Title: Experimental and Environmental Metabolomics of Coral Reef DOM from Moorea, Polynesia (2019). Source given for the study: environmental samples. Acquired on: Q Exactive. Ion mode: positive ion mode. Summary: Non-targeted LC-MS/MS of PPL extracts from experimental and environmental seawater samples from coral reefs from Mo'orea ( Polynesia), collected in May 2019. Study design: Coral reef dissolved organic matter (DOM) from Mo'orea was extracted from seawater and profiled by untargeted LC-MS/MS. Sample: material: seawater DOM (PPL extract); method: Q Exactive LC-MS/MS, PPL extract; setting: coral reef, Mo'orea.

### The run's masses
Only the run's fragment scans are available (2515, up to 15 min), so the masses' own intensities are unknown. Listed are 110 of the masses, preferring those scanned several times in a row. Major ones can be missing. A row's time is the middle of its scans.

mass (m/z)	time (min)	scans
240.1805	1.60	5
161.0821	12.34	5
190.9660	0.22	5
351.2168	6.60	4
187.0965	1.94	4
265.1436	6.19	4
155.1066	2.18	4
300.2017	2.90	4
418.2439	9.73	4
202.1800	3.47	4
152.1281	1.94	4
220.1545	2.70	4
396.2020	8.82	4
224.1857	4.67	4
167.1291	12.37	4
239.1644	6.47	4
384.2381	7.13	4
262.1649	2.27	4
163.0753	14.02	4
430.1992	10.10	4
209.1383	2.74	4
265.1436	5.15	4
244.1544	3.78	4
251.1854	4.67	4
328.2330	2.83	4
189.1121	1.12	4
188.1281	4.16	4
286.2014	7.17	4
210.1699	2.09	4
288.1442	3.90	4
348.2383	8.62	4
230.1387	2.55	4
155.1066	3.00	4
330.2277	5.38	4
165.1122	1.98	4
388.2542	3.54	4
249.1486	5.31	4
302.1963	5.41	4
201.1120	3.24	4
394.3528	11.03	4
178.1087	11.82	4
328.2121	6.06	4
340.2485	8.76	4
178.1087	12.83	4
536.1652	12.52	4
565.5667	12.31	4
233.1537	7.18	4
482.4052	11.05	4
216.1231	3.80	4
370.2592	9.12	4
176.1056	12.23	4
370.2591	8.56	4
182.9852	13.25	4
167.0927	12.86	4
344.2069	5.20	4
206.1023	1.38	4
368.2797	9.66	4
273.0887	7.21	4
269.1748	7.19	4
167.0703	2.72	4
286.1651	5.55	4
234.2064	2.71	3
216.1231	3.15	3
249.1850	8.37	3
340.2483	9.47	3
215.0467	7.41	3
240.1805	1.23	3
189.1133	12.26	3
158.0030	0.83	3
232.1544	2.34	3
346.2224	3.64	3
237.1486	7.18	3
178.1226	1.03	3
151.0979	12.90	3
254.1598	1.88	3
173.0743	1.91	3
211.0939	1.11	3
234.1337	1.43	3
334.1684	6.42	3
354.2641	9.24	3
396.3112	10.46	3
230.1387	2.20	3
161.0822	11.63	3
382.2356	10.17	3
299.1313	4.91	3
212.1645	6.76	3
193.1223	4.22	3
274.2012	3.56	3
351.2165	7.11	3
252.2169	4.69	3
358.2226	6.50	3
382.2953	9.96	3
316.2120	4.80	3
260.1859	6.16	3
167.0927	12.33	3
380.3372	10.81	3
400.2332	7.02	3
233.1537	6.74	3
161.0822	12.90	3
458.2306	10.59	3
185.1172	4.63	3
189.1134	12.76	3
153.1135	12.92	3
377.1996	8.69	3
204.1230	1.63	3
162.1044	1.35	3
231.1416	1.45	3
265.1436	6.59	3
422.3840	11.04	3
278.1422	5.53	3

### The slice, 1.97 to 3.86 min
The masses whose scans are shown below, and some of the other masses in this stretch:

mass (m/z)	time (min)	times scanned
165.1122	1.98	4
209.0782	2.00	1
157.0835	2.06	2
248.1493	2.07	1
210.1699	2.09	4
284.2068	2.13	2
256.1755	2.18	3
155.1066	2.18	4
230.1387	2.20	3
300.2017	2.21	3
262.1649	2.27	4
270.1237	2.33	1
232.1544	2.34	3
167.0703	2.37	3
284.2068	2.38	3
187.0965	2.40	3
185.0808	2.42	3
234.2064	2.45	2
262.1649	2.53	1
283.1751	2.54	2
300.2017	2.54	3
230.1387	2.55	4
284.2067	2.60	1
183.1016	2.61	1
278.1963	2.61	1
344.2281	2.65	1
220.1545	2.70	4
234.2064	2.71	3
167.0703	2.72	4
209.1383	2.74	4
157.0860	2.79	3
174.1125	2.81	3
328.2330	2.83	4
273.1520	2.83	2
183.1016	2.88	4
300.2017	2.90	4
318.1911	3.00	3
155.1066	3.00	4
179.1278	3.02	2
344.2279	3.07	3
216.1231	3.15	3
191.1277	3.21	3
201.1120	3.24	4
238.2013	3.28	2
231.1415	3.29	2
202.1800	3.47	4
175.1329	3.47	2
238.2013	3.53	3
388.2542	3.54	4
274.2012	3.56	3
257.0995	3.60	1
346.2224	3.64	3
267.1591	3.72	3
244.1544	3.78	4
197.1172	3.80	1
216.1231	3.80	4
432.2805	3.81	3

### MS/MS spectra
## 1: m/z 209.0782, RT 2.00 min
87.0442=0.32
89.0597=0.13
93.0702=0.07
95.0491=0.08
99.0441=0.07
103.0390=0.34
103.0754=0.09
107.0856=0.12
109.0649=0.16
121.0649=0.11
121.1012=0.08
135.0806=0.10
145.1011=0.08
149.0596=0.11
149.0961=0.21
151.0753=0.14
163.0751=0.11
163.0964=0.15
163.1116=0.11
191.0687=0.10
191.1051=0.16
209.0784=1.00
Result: C9H14NaO4+; most likely C9H14O4 as [M+Na]+. No structure assigned. This ion alone may not settle the call. Estimated probability 0.89.
Peak assignments: m/z 209.0784 precursor; m/z 191.0687 C9H12NaO3+; m/z 151.0753 C9H11O2+; m/z 149.0596 C9H9O2+; m/z 135.0806 C9H11O+; m/z 121.0649 C8H9O+; m/z 109.0649 C7H9O+; m/z 107.0856 C8H11+; m/z 103.0754 C5H11O2+; m/z 103.0390 C4H7O3+; m/z 99.0441 C5H7O2+; m/z 95.0491 C6H7O+; m/z 93.0702 C7H9+; m/z 89.0597 C4H9O2+; m/z 87.0442 C4H7O2+

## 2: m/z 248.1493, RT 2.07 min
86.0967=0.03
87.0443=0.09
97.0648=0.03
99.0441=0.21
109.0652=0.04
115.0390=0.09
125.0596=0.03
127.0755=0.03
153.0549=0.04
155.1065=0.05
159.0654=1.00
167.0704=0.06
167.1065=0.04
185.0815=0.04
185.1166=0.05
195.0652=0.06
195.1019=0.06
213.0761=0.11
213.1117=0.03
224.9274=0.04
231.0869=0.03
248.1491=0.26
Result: Best ion formula, uncertain: C11H22NO5+. Estimated probability 0.81.
Peak assignments: m/z 248.1491 precursor; m/z 195.1019 C11H15O3+; m/z 185.1166 C10H17O3+; m/z 167.1065 C10H15O2+; m/z 167.0704 C9H11O3+; m/z 159.0654 C7H11O4+; m/z 155.1065 C9H15O2+; m/z 153.0549 C8H9O3+; m/z 115.0390 C5H7O3+; m/z 109.0652 C7H9O+; m/z 99.0441 C5H7O2+; m/z 87.0443 C4H7O2+

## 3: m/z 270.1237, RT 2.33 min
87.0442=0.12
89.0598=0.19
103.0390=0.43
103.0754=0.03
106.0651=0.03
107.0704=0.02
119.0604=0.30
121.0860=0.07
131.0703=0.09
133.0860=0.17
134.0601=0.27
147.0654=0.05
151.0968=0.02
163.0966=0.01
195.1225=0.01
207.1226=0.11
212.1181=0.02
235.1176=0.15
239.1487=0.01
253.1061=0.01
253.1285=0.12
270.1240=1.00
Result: Low-mass fragments fit 147.0654 C6H11O4+, 119.0604 C7H7N2+, 106.0651 C7H8N+, 103.0754 C5H11O2+, 89.0598 C4H9O2+, 87.0442 C4H7O2+.

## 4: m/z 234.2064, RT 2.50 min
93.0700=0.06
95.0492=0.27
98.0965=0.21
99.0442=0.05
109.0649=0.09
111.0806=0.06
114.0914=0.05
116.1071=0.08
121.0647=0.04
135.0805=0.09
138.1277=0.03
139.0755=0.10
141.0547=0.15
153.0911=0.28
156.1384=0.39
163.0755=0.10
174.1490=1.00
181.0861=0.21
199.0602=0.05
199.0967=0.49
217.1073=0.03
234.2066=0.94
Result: C12H28NO3+; most likely C12H27NO3 as [M+H]+. No structure assigned. Estimated probability 0.88.
Peak assignments: m/z 234.2066 precursor; m/z 174.1490 C9H20NO2+; m/z 156.1384 C9H18NO+; m/z 116.1071 C6H14NO+; m/z 114.0914 C6H12NO+; m/z 111.0806 C7H11O+; m/z 109.0649 C7H9O+; m/z 99.0442 C5H7O2+; m/z 98.0965 C6H12N+; m/z 95.0492 C6H7O+; m/z 93.0700 C7H9+

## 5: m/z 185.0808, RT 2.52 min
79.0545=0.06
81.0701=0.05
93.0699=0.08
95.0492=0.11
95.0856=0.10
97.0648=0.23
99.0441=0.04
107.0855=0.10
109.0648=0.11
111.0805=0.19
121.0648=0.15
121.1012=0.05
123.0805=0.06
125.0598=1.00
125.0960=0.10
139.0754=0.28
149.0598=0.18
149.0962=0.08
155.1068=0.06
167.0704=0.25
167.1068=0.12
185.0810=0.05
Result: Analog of Hydroxyphenyllactic acid (O=C(O)C(O)Cc1ccc(O)cc1); mass difference +2.0157, +H2. Likely C9H12O4, observed as [M+H]+. The link is tentative.
Peak assignments: m/z 185.0810 precursor; m/z 167.0704 C9H11O3+; m/z 149.0598 C9H9O2+; m/z 139.0754 C8H11O2+; m/z 125.0598 C7H9O2+; m/z 121.0648 C8H9O+; m/z 111.0805 C7H11O+; m/z 109.0648 C7H9O+; m/z 97.0648 C6H9O+; m/z 95.0856 C7H11+; m/z 95.0492 C6H7O+; m/z 93.0699 C7H9+; m/z 81.0701 C6H9+; m/z 79.0545 C6H7+

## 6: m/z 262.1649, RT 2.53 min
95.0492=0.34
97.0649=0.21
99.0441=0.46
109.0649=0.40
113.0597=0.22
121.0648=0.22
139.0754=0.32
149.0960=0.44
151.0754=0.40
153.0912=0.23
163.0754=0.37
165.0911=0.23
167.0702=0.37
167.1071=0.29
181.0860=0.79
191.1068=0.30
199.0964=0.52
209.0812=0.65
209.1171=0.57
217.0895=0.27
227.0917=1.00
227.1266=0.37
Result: Best ion formula, uncertain: C12H24NO5+. The call may need more than this one scan. Estimated probability 0.69.
Peak assignments: m/z 209.1171 C12H17O3+; m/z 199.0964 C10H15O4+; m/z 191.1068 C12H15O2+; m/z 181.0860 C10H13O3+; m/z 167.1071 C10H15O2+; m/z 167.0702 C9H11O3+; m/z 165.0911 C10H13O2+; m/z 163.0754 C10H11O2+; m/z 153.0912 C9H13O2+; m/z 151.0754 C9H11O2+; m/z 149.0960 C10H13O+; m/z 139.0754 C8H11O2+; m/z 121.0648 C8H9O+; m/z 113.0597 C6H9O2+; m/z 109.0649 C7H9O+; m/z 99.0441 C5H7O2+; m/z 97.0649 C6H9O+; m/z 95.0492 C6H7O+

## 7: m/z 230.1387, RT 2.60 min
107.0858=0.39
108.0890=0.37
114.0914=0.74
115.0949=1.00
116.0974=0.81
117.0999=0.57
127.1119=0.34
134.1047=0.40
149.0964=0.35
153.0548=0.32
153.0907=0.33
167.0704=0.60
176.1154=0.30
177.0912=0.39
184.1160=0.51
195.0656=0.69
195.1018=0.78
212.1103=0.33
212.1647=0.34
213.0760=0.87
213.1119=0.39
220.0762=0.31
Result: Best ion formula, uncertain: C11H20NO4+. Estimated probability 0.75.
Peak assignments: m/z 213.1119 C11H17O4+; m/z 195.1018 C11H15O3+; m/z 177.0912 C11H13O2+; m/z 167.0704 C9H11O3+; m/z 153.0907 C9H13O2+; m/z 153.0548 C8H9O3+; m/z 149.0964 C10H13O+; m/z 127.1119 C8H15O+; m/z 107.0858 C8H11+

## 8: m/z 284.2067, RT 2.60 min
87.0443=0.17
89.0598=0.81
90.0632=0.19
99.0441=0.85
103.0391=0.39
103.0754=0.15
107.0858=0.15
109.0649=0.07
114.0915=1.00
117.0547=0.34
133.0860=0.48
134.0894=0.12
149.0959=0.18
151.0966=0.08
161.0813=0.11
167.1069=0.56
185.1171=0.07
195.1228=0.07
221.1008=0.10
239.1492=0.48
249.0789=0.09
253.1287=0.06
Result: Best ion formula, uncertain: C12H30NO6+. Estimated probability 0.88.
Peak assignments: m/z 239.1492 C10H23O6+; m/z 195.1228 C8H19O5+; m/z 185.1171 C10H17O3+; m/z 167.1069 C10H15O2+; m/z 151.0966 C6H15O4+; m/z 149.0959 C10H13O+; m/z 117.0547 C5H9O3+; m/z 109.0649 C7H9O+; m/z 107.0858 C8H11+; m/z 103.0754 C5H11O2+; m/z 103.0391 C4H7O3+; m/z 99.0441 C5H7O2+; m/z 89.0598 C4H9O2+; m/z 87.0443 C4H7O2+

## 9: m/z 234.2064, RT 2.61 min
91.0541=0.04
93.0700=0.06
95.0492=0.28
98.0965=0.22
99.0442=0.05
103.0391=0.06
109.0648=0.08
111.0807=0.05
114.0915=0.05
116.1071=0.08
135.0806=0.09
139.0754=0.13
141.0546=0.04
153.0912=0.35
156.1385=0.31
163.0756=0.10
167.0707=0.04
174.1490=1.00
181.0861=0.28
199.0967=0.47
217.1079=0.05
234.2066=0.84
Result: C12H28NO3+; most likely C12H27NO3 as [M+H]+. No structure assigned. Estimated probability 0.88.
Peak assignments: m/z 234.2066 precursor; m/z 174.1490 C9H20NO2+; m/z 156.1385 C9H18NO+; m/z 116.1071 C6H14NO+; m/z 114.0915 C6H12NO+; m/z 111.0807 C7H11O+; m/z 109.0648 C7H9O+; m/z 103.0391 C4H7O3+; m/z 99.0442 C5H7O2+; m/z 98.0965 C6H12N+; m/z 95.0492 C6H7O+; m/z 93.0700 C7H9+

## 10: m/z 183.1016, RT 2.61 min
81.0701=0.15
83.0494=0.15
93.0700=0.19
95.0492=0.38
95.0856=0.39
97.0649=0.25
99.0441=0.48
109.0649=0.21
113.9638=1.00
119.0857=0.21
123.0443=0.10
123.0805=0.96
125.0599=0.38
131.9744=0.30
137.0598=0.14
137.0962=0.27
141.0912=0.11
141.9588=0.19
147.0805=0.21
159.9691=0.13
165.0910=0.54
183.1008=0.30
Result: C10H15O3+; most likely C10H14O3 as [M+H]+. No structure assigned. Estimated probability 0.82.
Peak assignments: m/z 183.1008 precursor; m/z 165.0910 C10H13O2+; m/z 147.0805 C10H11O+; m/z 141.0912 C8H13O2+; m/z 137.0962 C9H13O+; m/z 137.0598 C8H9O2+; m/z 125.0599 C7H9O2+; m/z 123.0443 C7H7O2+; m/z 119.0857 C9H11+; m/z 109.0649 C7H9O+; m/z 99.0441 C5H7O2+; m/z 97.0649 C6H9O+; m/z 95.0856 C7H11+; m/z 95.0492 C6H7O+; m/z 93.0700 C7H9+; m/z 83.0494 C5H7O+; m/z 81.0701 C6H9+

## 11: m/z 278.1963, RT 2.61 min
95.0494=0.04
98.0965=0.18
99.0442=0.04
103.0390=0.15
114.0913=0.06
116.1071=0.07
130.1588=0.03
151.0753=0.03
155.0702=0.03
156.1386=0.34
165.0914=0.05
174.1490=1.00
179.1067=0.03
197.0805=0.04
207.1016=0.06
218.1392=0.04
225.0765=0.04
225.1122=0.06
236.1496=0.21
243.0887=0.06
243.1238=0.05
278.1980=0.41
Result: C13H28NO5+; most likely C13H27NO5 as [M+H]+. No structure assigned. Estimated probability 0.85.
Peak assignments: m/z 278.1980 precursor; m/z 236.1496 C10H22NO5+; m/z 174.1490 C9H20NO2+; m/z 165.0914 C10H13O2+; m/z 156.1386 C9H18NO+; m/z 116.1071 C6H14NO+; m/z 114.0913 C6H12NO+; m/z 103.0390 C4H7O3+; m/z 98.0965 C6H12N+

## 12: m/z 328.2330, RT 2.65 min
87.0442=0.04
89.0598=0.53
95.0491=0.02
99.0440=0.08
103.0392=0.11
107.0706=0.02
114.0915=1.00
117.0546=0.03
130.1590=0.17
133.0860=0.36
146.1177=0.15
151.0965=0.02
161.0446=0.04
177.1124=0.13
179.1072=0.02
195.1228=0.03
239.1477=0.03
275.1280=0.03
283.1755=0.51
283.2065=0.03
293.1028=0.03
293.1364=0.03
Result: Best ion formula, uncertain: C14H34NO7+. Estimated probability 0.65.
Peak assignments: m/z 283.1755 C12H27O7+; m/z 177.1124 C8H17O4+; m/z 103.0392 C4H7O3+; m/z 99.0440 C5H7O2+; m/z 89.0598 C4H9O2+

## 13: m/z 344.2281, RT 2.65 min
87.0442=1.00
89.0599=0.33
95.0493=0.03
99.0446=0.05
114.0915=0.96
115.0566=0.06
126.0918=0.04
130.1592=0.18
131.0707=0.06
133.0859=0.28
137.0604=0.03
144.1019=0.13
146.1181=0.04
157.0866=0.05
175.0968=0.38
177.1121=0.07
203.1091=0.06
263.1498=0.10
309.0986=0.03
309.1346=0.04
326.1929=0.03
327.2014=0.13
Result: Best ion formula, uncertain: C14H34NO8+. Estimated probability 0.90. Likely class: Organooxygen compounds.
Peak assignments: m/z 327.2014 C14H31O8+; m/z 263.1498 C12H23O6+; m/z 177.1121 C8H17O4+; m/z 175.0968 C8H15O4+; m/z 157.0866 C8H13O3+; m/z 131.0707 C6H11O3+; m/z 99.0446 C5H7O2+; m/z 89.0599 C4H9O2+; m/z 87.0442 C4H7O2+

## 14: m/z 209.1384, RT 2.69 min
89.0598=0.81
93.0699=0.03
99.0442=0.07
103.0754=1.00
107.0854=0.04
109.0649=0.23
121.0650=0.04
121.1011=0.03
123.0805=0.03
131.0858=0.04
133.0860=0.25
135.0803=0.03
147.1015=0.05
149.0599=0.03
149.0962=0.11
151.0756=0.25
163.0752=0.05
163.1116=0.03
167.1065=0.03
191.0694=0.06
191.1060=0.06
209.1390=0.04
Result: [M+H]+ of C9H20O5, probably COCCOCCOCCOCCO. Estimated probability 0.79. Likely class: Organooxygen compounds.
Possible structures for C9H20O5 [M+H]+ (probability): 0.79 COCCOCCOCCOCCO; 0.21 none of these
Peak assignments: m/z 209.1390 precursor; m/z 147.1015 C7H15O3+ from *CCOCCOCCOC; m/z 109.0649 C7H9O+; m/z 107.0854 C8H11+; m/z 103.0754 C5H11O2+ from *CCOCCOC; m/z 99.0442 C5H7O2+; m/z 89.0598 C4H9O2+

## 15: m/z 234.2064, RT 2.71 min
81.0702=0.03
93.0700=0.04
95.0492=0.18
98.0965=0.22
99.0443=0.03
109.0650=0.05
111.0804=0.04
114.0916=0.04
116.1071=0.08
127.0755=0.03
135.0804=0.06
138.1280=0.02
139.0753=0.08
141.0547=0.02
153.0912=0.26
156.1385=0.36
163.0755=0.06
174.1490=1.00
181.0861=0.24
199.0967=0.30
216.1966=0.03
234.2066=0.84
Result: C12H28NO3+; most likely C12H27NO3 as [M+H]+. No structure assigned. Estimated probability 0.88.
Peak assignments: m/z 234.2066 precursor; m/z 174.1490 C9H20NO2+; m/z 156.1385 C9H18NO+; m/z 116.1071 C6H14NO+; m/z 114.0916 C6H12NO+; m/z 109.0650 C7H9O+; m/z 98.0965 C6H12N+; m/z 95.0492 C6H7O+

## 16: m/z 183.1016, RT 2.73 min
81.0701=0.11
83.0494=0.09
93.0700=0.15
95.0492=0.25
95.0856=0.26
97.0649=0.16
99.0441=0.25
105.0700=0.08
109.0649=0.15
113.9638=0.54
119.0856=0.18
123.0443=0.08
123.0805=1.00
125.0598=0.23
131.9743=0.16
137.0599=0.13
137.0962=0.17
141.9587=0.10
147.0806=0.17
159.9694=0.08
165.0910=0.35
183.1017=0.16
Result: C10H15O3+; most likely C10H14O3 as [M+H]+. No structure assigned. Estimated probability 0.81.
Peak assignments: m/z 183.1017 precursor; m/z 165.0910 C10H13O2+; m/z 147.0806 C10H11O+; m/z 137.0962 C9H13O+; m/z 137.0599 C8H9O2+; m/z 125.0598 C7H9O2+; m/z 123.0443 C7H7O2+; m/z 119.0856 C9H11+; m/z 109.0649 C7H9O+; m/z 105.0700 C8H9+; m/z 99.0441 C5H7O2+; m/z 97.0649 C6H9O+; m/z 95.0856 C7H11+; m/z 95.0492 C6H7O+; m/z 93.0700 C7H9+; m/z 83.0494 C5H7O+; m/z 81.0701 C6H9+

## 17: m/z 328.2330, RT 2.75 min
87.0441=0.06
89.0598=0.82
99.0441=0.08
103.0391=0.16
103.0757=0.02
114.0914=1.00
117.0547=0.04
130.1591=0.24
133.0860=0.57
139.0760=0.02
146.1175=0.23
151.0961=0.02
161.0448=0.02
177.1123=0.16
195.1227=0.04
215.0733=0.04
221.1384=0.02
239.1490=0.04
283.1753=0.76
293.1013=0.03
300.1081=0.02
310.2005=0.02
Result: Best ion formula, uncertain: C14H34NO7+. Estimated probability 0.65.
Peak assignments: m/z 283.1753 C12H27O7+; m/z 195.1227 C8H19O5+; m/z 177.1123 C8H17O4+; m/z 103.0391 C4H7O3+; m/z 99.0441 C5H7O2+; m/z 89.0598 C4H9O2+; m/z 87.0441 C4H7O2+

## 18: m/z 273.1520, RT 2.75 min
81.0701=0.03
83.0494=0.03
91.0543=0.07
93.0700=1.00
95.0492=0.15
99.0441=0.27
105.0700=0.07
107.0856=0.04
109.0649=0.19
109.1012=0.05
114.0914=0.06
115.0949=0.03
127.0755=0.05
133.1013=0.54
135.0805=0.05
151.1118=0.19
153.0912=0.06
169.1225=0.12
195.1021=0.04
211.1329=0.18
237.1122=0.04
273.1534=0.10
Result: Best ion formula, uncertain: C14H25O3S+. Estimated probability 0.76.
Peak assignments: m/z 273.1534 precursor; m/z 211.1329 C12H19O3+; m/z 169.1225 C10H17O2+; m/z 153.0912 C9H13O2+; m/z 151.1118 C10H15O+; m/z 135.0805 C9H11O+; m/z 127.0755 C7H11O2+; m/z 109.1012 C8H13+; m/z 109.0649 C7H9O+; m/z 105.0700 C8H9+; m/z 99.0441 C5H7O2+; m/z 95.0492 C6H7O+; m/z 93.0700 C7H9+; m/z 91.0543 C7H7+

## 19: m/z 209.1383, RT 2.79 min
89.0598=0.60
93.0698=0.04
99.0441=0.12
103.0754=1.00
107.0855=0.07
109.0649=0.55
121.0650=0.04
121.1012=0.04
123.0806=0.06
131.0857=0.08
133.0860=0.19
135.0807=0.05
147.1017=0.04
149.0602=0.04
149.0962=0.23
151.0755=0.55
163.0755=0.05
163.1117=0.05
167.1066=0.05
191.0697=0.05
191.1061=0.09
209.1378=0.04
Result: Tentatively COCCOCCOCCOCCO or a related isomer (C9H20O5, [M+H]+). Estimated probability 0.51.
Possible structures for C9H20O5 [M+H]+ (probability): 0.42 COCCOCCOCCOCCO; 0.58 none of these
Peak assignments: m/z 209.1378 precursor; m/z 147.1017 C7H15O3+; m/z 121.0650 C8H9O+; m/z 109.0649 C7H9O+; m/z 107.0855 C8H11+; m/z 103.0754 C5H11O2+; m/z 99.0441 C5H7O2+; m/z 89.0598 C4H9O2+

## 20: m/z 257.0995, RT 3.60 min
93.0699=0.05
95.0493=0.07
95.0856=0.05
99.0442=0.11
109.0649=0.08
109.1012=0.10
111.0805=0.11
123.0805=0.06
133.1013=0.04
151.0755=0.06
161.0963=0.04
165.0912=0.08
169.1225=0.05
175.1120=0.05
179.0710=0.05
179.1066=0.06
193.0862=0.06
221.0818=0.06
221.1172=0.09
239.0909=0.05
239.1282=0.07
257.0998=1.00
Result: Composition C10H18NaO6+; not identified further. This ion alone may not settle the call. Estimated probability 0.98.
Peak assignments: m/z 257.0998 precursor; m/z 179.0710 C10H11O3+; m/z 165.0912 C10H13O2+; m/z 151.0755 C9H11O2+; m/z 111.0805 C7H11O+; m/z 109.1012 C8H13+; m/z 109.0649 C7H9O+; m/z 99.0442 C5H7O2+; m/z 95.0856 C7H11+; m/z 95.0493 C6H7O+; m/z 93.0699 C7H9+

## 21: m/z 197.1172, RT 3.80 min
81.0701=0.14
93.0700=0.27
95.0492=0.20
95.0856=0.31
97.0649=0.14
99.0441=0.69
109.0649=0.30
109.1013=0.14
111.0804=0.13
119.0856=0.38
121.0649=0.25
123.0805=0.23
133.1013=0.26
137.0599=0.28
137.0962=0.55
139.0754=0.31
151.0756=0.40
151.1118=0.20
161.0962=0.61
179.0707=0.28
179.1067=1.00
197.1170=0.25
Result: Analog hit: 5-(6-Methyl-6-hydroxyheptyl)furan-2(5H)-one | CC(C)(O)CCCCCC1C=CC(=O)O1 | [M+H-H2O]+ | delta +1.9793 | +O -CH2. That gives C11H17O3+. The scaffold is a hypothesis.
Peak assignments: m/z 197.1170 precursor; m/z 179.1067 C11H15O2+; m/z 161.0962 C11H13O+; m/z 151.1118 C10H15O+; m/z 151.0756 C9H11O2+; m/z 139.0754 C8H11O2+; m/z 137.0962 C9H13O+; m/z 137.0599 C8H9O2+; m/z 121.0649 C8H9O+; m/z 119.0856 C9H11+; m/z 111.0804 C7H11O+; m/z 109.1013 C8H13+; m/z 109.0649 C7H9O+; m/z 99.0441 C5H7O2+; m/z 97.0649 C6H9O+; m/z 95.0856 C7H11+; m/z 95.0492 C6H7O+; m/z 93.0700 C7H9+; m/z 81.0701 C6H9+

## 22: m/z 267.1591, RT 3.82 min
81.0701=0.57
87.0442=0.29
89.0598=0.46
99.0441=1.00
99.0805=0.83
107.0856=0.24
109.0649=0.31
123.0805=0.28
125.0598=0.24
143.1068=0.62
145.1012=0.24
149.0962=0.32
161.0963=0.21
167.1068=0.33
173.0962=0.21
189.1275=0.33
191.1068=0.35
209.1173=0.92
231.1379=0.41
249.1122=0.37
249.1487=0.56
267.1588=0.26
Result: Composition C15H23O4+; not identified further. This scan alone may not settle the call. Estimated probability 0.98.
Peak assignments: m/z 267.1588 precursor; m/z 249.1487 C15H21O3+; m/z 231.1379 C15H19O2+; m/z 209.1173 C12H17O3+; m/z 191.1068 C12H15O2+; m/z 189.1275 C13H17O+; m/z 173.0962 C12H13O+; m/z 167.1068 C10H15O2+; m/z 161.0963 C11H13O+; m/z 149.0962 C10H13O+; m/z 145.1012 C11H13+; m/z 143.1068 C8H15O2+; m/z 125.0598 C7H9O2+; m/z 109.0649 C7H9O+; m/z 107.0856 C8H11+; m/z 99.0805 C6H11O+; m/z 99.0441 C5H7O2+; m/z 87.0442 C4H7O2+; m/z 81.0701 C6H9+

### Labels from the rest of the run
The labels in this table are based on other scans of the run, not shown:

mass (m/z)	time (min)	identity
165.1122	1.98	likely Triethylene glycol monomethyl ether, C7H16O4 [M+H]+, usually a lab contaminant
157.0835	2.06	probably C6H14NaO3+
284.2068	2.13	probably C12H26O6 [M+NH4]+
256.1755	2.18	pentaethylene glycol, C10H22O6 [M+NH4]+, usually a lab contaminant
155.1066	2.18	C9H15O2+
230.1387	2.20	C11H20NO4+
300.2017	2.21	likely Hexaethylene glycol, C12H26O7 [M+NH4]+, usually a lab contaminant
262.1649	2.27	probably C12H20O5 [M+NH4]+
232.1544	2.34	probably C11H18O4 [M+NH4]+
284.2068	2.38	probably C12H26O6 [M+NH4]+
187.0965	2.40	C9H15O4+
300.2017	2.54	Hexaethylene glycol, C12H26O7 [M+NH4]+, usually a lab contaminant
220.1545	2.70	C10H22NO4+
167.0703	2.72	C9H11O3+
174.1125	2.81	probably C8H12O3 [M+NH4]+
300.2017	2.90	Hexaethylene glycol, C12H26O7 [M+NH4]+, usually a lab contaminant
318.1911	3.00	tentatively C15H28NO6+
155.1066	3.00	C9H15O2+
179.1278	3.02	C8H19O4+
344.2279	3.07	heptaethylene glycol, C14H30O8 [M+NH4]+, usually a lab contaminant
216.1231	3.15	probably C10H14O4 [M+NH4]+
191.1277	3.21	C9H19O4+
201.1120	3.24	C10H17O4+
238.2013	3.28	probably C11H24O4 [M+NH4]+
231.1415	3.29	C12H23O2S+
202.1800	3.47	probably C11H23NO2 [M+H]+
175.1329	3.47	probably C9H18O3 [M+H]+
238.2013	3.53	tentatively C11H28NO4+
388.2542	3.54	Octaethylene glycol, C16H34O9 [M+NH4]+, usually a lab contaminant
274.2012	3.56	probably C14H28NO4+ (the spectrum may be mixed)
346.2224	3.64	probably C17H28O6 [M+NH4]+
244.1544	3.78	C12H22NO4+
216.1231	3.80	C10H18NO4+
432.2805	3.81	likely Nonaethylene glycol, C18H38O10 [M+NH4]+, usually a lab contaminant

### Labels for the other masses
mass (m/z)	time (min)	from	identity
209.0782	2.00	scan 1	probably C9H14O4 [M+Na]+
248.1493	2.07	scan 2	tentatively C11H22NO5+
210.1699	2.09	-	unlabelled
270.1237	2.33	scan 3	unlabelled
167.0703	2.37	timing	probably [M+H-H2O]+ of the molecule that gives 185.0808 (C9H12O4)
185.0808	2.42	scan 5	probably C9H12O4 [M+H]+
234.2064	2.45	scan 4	probably C12H27NO3 [M+H]+
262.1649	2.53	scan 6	tentatively C12H24NO5+
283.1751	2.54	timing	probably [M+H]+ of the molecule that gives 300.2017 (Hexaethylene glycol), usually a lab contaminant
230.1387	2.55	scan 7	tentatively C11H20NO4+
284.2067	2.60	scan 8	tentatively C12H30NO6+
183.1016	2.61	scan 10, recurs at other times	probably C10H14O3 [M+H]+ (perhaps background, or a peak's tail)
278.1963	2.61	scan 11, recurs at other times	probably C13H27NO5 [M+H]+ (perhaps background, or a peak's tail)
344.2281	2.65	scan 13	tentatively C14H34NO8+, in a PEG-type series, so probably a contaminant
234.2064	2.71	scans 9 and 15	probably C12H27NO3 [M+H]+
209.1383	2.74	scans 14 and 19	likely COCCOCCOCCOCCO, C9H20O5 [M+H]+, usually a lab contaminant
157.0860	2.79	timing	probably [M+H]+ of the molecule that gives 174.1125 (C8H12O3)
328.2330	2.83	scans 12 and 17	tentatively C14H34NO7+
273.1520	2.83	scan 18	tentatively C14H25O3S+
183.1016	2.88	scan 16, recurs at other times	probably C10H14O3 [M+H]+ (perhaps background, or a peak's tail)
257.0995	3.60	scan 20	probably C10H18NaO6+
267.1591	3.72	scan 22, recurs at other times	probably C15H23O4+ (perhaps background, or a peak's tail)
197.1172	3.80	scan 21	C11H17O3+

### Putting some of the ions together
- At 2.42 min, 2 masses probably come from one molecule, C9H12O4: 185.0808 [M+H]+ and 167.0703 [M+H-H2O]+.
- At 2.54 min, 2 masses probably come from one molecule, Hexaethylene glycol (C12H26O7), usually a lab contaminant: 300.2017 [M+NH4]+ and 283.1751 [M+H]+.
- At 2.81 min, 2 masses probably come from one molecule, C8H12O3: 174.1125 [M+NH4]+ and 157.0860 [M+H]+.